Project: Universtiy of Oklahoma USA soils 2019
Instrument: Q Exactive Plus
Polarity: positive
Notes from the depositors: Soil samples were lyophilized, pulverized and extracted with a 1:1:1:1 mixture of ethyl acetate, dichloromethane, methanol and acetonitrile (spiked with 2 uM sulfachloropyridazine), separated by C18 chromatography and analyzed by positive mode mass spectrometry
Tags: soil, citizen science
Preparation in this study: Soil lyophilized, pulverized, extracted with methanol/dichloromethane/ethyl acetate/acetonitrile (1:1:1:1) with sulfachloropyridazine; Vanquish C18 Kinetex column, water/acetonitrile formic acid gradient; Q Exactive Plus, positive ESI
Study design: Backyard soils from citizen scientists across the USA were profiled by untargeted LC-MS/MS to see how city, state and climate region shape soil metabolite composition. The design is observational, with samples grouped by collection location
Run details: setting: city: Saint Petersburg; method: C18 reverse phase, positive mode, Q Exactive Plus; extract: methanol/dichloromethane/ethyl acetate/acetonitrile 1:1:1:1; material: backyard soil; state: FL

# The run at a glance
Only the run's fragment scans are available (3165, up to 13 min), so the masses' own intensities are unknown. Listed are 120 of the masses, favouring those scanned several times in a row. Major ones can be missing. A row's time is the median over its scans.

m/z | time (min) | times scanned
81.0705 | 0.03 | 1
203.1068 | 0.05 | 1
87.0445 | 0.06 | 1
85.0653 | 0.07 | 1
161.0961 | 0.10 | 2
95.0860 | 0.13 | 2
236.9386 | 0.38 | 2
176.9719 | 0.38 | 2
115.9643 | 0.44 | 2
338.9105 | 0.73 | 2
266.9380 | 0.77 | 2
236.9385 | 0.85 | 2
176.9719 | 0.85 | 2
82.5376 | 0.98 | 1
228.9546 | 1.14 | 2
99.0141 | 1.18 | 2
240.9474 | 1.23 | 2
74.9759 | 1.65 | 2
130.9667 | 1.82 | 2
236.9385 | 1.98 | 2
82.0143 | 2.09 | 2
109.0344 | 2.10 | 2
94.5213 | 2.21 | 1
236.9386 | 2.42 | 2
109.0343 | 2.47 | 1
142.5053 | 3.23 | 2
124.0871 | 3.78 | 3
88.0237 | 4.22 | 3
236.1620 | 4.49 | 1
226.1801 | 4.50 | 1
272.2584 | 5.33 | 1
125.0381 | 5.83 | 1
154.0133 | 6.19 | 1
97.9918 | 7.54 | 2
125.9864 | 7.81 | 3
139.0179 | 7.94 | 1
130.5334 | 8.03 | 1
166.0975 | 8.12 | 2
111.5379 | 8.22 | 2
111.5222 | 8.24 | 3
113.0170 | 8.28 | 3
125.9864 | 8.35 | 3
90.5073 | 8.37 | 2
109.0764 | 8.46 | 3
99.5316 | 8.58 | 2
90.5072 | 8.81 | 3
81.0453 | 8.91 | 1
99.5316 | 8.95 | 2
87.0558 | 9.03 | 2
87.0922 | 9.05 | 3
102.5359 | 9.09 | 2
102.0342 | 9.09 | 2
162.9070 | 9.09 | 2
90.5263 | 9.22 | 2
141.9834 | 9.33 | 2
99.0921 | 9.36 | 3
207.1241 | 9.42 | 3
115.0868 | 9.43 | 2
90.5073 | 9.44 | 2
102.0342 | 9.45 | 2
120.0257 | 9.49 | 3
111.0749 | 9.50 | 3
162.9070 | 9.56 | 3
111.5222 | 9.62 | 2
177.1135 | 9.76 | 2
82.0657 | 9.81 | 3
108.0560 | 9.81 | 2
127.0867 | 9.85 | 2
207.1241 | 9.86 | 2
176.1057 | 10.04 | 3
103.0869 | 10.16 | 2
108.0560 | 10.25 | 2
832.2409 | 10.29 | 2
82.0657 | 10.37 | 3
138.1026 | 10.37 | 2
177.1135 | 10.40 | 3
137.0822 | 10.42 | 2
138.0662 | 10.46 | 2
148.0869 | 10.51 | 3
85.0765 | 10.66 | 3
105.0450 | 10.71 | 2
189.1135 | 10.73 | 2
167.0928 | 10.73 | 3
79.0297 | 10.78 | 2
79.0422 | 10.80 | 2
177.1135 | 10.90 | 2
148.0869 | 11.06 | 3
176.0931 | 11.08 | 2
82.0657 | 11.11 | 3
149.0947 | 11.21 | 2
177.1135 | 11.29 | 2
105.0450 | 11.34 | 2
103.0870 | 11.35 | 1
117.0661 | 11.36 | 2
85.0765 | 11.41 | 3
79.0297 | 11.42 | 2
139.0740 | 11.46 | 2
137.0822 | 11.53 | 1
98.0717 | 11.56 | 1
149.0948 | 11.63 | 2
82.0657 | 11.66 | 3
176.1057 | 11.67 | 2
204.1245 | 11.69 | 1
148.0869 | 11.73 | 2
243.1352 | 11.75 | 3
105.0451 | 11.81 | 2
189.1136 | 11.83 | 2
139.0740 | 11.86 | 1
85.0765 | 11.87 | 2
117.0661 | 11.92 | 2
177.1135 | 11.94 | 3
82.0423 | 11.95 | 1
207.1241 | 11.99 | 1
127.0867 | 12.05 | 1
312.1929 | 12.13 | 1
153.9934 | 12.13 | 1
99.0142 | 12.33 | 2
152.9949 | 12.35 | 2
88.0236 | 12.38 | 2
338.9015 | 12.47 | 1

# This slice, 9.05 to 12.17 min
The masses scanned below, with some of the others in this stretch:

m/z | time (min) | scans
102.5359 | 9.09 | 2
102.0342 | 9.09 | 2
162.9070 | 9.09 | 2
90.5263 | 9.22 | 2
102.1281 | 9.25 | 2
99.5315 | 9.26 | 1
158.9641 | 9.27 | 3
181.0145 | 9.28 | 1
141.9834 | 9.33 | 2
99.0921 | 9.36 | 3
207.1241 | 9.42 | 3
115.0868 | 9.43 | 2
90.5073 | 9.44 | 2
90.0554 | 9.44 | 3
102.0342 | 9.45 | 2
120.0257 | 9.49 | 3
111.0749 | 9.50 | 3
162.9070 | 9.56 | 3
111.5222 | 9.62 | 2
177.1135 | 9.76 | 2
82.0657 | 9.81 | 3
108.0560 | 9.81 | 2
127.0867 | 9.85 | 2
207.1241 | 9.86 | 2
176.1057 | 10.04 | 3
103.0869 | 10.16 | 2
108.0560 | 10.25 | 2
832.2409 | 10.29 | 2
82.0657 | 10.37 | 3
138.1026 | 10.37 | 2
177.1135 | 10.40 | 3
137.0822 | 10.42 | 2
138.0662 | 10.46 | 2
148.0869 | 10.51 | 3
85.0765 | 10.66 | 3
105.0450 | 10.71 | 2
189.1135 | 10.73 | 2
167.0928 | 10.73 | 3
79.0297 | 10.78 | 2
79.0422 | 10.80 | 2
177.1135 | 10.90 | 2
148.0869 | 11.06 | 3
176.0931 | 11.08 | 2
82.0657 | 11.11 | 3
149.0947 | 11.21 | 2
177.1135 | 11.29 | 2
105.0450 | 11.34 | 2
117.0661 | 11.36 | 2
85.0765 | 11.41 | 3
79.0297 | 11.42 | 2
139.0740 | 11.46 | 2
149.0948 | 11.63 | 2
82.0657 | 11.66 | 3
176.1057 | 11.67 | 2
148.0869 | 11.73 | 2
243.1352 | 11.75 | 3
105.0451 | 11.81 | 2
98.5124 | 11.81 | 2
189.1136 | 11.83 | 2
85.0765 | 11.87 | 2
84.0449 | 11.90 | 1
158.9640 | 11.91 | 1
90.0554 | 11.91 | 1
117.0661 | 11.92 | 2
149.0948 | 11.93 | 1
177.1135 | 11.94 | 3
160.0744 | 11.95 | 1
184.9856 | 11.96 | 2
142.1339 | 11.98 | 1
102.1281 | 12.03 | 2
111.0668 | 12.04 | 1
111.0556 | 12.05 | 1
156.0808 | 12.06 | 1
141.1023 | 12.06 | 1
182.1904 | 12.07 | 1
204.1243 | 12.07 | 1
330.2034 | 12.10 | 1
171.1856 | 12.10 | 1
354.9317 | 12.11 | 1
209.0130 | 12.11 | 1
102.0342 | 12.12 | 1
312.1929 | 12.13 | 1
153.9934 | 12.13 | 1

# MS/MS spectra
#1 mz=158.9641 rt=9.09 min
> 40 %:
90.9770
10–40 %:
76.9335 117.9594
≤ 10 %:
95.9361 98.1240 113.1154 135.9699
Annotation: Reads as salt cluster ion. Confidence 0.80.

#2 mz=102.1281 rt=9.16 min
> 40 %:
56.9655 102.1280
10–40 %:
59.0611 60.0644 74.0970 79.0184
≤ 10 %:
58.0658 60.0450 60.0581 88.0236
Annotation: Precursor loses C2H4 to 74.0970. Fragment formulas: 74.0970 C4H12N+, 58.0658 C3H8N+. Ion formula probably C6H16N+.

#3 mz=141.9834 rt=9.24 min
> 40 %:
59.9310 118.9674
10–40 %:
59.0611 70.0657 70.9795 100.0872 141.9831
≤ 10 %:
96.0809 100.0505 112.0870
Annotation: Formula: undetermined. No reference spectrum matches.

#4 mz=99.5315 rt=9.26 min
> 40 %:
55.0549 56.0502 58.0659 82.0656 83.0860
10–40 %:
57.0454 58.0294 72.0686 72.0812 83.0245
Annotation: Formula: undetermined. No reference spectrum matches.

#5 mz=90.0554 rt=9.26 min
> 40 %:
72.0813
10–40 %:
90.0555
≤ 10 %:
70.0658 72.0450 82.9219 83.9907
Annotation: The ion is C3H8NO2+. Much of the strong signal is not assigned to this ion.

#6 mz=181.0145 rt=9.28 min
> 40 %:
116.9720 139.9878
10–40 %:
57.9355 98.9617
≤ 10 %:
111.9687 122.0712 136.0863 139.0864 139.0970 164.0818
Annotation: Reads as inorganic or metal-containing ion. Confidence 0.80.

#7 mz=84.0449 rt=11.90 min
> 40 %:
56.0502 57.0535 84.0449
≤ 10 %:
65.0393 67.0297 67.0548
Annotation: Precursor loses CO to 56.0502. Ion formula probably C4H6NO+. The call may need more than this one scan.

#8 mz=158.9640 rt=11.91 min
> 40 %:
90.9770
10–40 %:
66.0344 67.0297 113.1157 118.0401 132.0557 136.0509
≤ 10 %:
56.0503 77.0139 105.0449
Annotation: Reads as salt cluster ion. This scan alone may not settle the call. Confidence 0.78.

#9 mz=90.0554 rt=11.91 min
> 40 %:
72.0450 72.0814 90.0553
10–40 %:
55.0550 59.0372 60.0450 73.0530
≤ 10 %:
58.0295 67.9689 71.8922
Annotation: Precursor loses H2O to 72.0450, CH2O to 60.0450. Assigned product ions: 72.0450 C3H6NO+, 60.0450 C2H6NO+, 58.0295 C2H4NO+. Ion formula probably C3H8NO2+. Confidence 0.80.
Structure candidates for C3H7NO2 [M+H]+, most likely first:
- Lactamide, CC(O)C(N)=O, p=12%
- none of these, p=88%

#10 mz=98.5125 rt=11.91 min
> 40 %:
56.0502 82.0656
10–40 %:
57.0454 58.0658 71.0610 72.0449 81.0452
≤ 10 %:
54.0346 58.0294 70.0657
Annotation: Formula: undetermined. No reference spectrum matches.

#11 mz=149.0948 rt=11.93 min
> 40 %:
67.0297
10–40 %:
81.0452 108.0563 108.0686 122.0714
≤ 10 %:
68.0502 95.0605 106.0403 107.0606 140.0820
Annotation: Small ions: 122.0714 C6H8N3+, 107.0606 C6H7N2+, 81.0452 C4H5N2+. Formula: undetermined. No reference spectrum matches.

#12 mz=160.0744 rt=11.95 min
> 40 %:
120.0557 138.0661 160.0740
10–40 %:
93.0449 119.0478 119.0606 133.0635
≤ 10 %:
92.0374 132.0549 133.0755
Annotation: Precursor loses HCN to 133.0635. Small ions: 120.0557 C6H6N3+, 119.0606 C7H7N2+, 93.0449 C5H5N2+. Formula: undetermined. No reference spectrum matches.

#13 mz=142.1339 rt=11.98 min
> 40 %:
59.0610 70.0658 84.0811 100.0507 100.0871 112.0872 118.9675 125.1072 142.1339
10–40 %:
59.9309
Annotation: Precursor loses NH3 to 125.1072, C3H6 to 100.0871. Assigned product ions: 125.1072 C7H13N2+, 112.0872 C5H10N3+, 100.0871 C4H10N3+, 84.0811 C5H10N+, 70.0658 C4H8N+, 59.0610 C2H7N2+. The ion is C7H16N3+. Confidence 0.99.

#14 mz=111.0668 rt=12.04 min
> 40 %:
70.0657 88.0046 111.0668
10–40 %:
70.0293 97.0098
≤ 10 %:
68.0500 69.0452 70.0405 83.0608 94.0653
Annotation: Ion formula probably C4H7N4+. Possibly formed in the source.

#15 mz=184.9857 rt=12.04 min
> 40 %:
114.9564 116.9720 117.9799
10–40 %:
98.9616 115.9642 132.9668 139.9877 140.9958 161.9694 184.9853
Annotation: Reads as inorganic or metal-containing ion. Confidence 0.80.

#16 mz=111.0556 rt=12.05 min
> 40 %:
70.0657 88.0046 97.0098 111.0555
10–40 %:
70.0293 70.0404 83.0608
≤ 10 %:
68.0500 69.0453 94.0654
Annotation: Precursor loses CO to 83.0608. The ion is C5H7N2O+. This ion alone may not settle the call.

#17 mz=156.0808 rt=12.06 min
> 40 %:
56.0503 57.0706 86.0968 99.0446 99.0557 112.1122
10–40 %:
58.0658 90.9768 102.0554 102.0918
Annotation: Small ions: 56.0503 C3H6N+. Formula: undetermined. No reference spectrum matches.

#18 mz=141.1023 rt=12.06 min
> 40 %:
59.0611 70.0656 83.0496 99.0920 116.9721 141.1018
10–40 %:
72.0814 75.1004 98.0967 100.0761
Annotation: Precursor loses C2H2O to 99.0920, HNCO to 98.0967. Fragments: 99.0920 C5H11N2+, 98.0967 C6H12N+, 83.0496 C5H7O+, 72.0814 C4H10N+, 70.0656 C4H8N+, 59.0611 C2H7N2+. Likely formula C7H12N2O ([M+H]+, ion C7H13N2O+). Confidence 0.86.

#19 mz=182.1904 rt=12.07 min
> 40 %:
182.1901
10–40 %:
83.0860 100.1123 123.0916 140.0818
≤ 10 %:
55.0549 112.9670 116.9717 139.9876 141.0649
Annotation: Assigned product ions: 100.1123 C6H14N+, 83.0860 C6H11+. The ion is C12H24N+.

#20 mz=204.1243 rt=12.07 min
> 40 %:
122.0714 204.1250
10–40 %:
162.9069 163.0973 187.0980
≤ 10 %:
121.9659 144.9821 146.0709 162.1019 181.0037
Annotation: Precursor loses NH3 to 187.0980. Peaks explained: 187.0980 C10H11N4+, 163.0973 C8H11N4+, 122.0714 C6H8N3+. Likely formula C10H13N5 ([M+H]+, ion C10H14N5+). Confidence 0.70.

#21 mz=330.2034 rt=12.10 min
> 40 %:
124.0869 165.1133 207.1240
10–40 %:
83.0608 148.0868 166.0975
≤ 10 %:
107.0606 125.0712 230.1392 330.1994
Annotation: Ion formula probably C16H24N7O+. This ion alone may not settle the call. Confidence 0.64.

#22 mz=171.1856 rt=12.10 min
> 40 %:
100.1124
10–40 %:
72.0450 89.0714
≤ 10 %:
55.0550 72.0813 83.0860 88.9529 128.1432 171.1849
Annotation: Assigned product ions: 100.1124 C6H14N+, 72.0813 C4H10N+, 55.0550 C4H7+. Likely formula C10H22N2 ([M+H]+, ion C10H23N2+). Confidence 0.89.

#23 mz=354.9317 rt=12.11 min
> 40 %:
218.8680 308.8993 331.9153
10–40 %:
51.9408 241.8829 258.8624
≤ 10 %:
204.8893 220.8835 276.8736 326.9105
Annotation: Reads as inorganic or metal-containing ion. Confidence 0.80.

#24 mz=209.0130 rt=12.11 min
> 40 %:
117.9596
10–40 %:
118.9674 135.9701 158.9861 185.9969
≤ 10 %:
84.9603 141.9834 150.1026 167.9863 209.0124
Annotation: Reads as inorganic or metal-containing ion. Confidence 0.80.

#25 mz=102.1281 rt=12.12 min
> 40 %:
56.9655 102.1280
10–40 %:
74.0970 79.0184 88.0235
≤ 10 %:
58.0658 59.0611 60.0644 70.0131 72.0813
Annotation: Precursor loses C2H4 to 74.0970. Fragments: 74.0970 C4H12N+, 72.0813 C4H10N+, 58.0658 C3H8N+. Likely formula C6H15N ([M+H]+, ion C6H16N+).

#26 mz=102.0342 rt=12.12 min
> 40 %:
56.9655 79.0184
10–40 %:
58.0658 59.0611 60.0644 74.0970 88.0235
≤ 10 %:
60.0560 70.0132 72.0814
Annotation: Formula: undetermined. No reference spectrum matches.

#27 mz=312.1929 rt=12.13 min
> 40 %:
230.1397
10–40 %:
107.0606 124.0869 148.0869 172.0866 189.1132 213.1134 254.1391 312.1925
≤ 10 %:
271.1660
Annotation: Ranked ion formulas (unconfirmed): C15H26N3O4+, score 0.64. If right, neutral C15H25N3O4, [M+H]+. Assuming C15H26N3O4+: assigned product ions: 254.1391 C13H20NO4+, 230.1397 C11H20NO4+. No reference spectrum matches.

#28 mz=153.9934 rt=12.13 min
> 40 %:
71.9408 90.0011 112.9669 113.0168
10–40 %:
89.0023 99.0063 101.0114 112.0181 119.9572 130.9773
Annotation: Reads as inorganic or metal-containing ion. This scan alone may not settle the call. Confidence 0.78.

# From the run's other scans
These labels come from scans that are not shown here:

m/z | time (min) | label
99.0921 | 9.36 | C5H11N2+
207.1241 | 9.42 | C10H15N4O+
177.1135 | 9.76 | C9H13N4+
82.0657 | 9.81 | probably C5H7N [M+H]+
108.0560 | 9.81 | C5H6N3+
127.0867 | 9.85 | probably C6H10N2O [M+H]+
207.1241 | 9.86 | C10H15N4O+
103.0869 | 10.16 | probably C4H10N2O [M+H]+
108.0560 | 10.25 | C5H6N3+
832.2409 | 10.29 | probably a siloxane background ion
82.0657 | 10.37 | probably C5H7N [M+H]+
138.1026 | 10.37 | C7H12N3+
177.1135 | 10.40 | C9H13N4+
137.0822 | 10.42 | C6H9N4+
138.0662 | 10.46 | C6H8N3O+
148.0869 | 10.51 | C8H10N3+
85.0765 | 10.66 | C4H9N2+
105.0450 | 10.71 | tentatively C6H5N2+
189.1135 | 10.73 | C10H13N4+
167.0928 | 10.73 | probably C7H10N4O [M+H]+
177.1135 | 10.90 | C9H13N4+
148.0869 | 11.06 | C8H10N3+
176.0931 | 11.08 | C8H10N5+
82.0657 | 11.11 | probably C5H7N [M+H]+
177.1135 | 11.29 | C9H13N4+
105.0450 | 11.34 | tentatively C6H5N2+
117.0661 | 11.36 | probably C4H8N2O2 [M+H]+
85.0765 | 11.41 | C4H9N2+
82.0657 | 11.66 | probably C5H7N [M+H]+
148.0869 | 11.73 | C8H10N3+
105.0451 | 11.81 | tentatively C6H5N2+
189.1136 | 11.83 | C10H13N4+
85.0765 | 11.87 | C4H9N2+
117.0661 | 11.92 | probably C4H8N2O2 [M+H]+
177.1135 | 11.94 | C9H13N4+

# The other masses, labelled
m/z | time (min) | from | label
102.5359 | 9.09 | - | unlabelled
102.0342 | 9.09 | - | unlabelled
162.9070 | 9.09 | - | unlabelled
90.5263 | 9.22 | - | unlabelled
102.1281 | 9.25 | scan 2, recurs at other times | tentatively C6H16N+ (perhaps background, or a peak's tail)
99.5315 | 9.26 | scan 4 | unlabelled
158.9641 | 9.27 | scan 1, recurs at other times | probably a salt cluster ion (perhaps background, or a peak's tail)
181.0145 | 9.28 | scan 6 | probably an inorganic or metal-containing ion
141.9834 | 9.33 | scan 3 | unlabelled
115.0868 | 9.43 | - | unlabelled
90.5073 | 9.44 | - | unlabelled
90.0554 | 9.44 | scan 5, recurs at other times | probably C3H8NO2+ (the spectrum may be mixed) (perhaps background, or a peak's tail)
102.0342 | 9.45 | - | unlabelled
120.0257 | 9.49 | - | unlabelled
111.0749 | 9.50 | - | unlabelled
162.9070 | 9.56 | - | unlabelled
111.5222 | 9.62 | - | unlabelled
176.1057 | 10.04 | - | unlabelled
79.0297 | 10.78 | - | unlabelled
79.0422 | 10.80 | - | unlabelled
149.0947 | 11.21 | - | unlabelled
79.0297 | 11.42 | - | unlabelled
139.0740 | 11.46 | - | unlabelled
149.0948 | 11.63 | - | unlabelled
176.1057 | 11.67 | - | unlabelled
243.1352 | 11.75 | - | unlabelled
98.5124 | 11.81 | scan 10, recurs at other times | unlabelled (perhaps background, or a peak's tail)
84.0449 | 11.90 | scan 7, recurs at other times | tentatively C4H6NO+ (perhaps background, or a peak's tail)
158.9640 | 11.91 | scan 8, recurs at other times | probably a salt cluster ion (perhaps background, or a peak's tail)
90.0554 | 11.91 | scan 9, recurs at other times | tentatively C3H8NO2+ (perhaps background, or a peak's tail)
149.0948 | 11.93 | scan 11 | unlabelled
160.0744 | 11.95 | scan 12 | unlabelled
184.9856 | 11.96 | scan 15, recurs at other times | probably an inorganic or metal-containing ion (perhaps background, or a peak's tail)
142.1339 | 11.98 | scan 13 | C7H16N3+
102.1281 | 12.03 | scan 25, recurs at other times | probably C6H15N [M+H]+ (perhaps background, or a peak's tail)
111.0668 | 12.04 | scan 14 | tentatively C4H7N4+
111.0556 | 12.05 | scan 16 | probably C5H7N2O+
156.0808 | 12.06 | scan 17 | unlabelled
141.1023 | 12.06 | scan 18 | probably C7H12N2O [M+H]+
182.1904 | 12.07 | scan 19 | probably C12H24N+
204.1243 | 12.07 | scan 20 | probably C10H13N5 [M+H]+
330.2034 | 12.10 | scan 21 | tentatively C16H24N7O+
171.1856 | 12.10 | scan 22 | probably C10H22N2 [M+H]+
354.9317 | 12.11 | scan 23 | probably an inorganic or metal-containing ion
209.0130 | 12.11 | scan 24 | probably an inorganic or metal-containing ion
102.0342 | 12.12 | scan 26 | unlabelled
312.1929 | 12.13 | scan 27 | unlabelled
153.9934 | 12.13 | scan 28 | probably an inorganic or metal-containing ion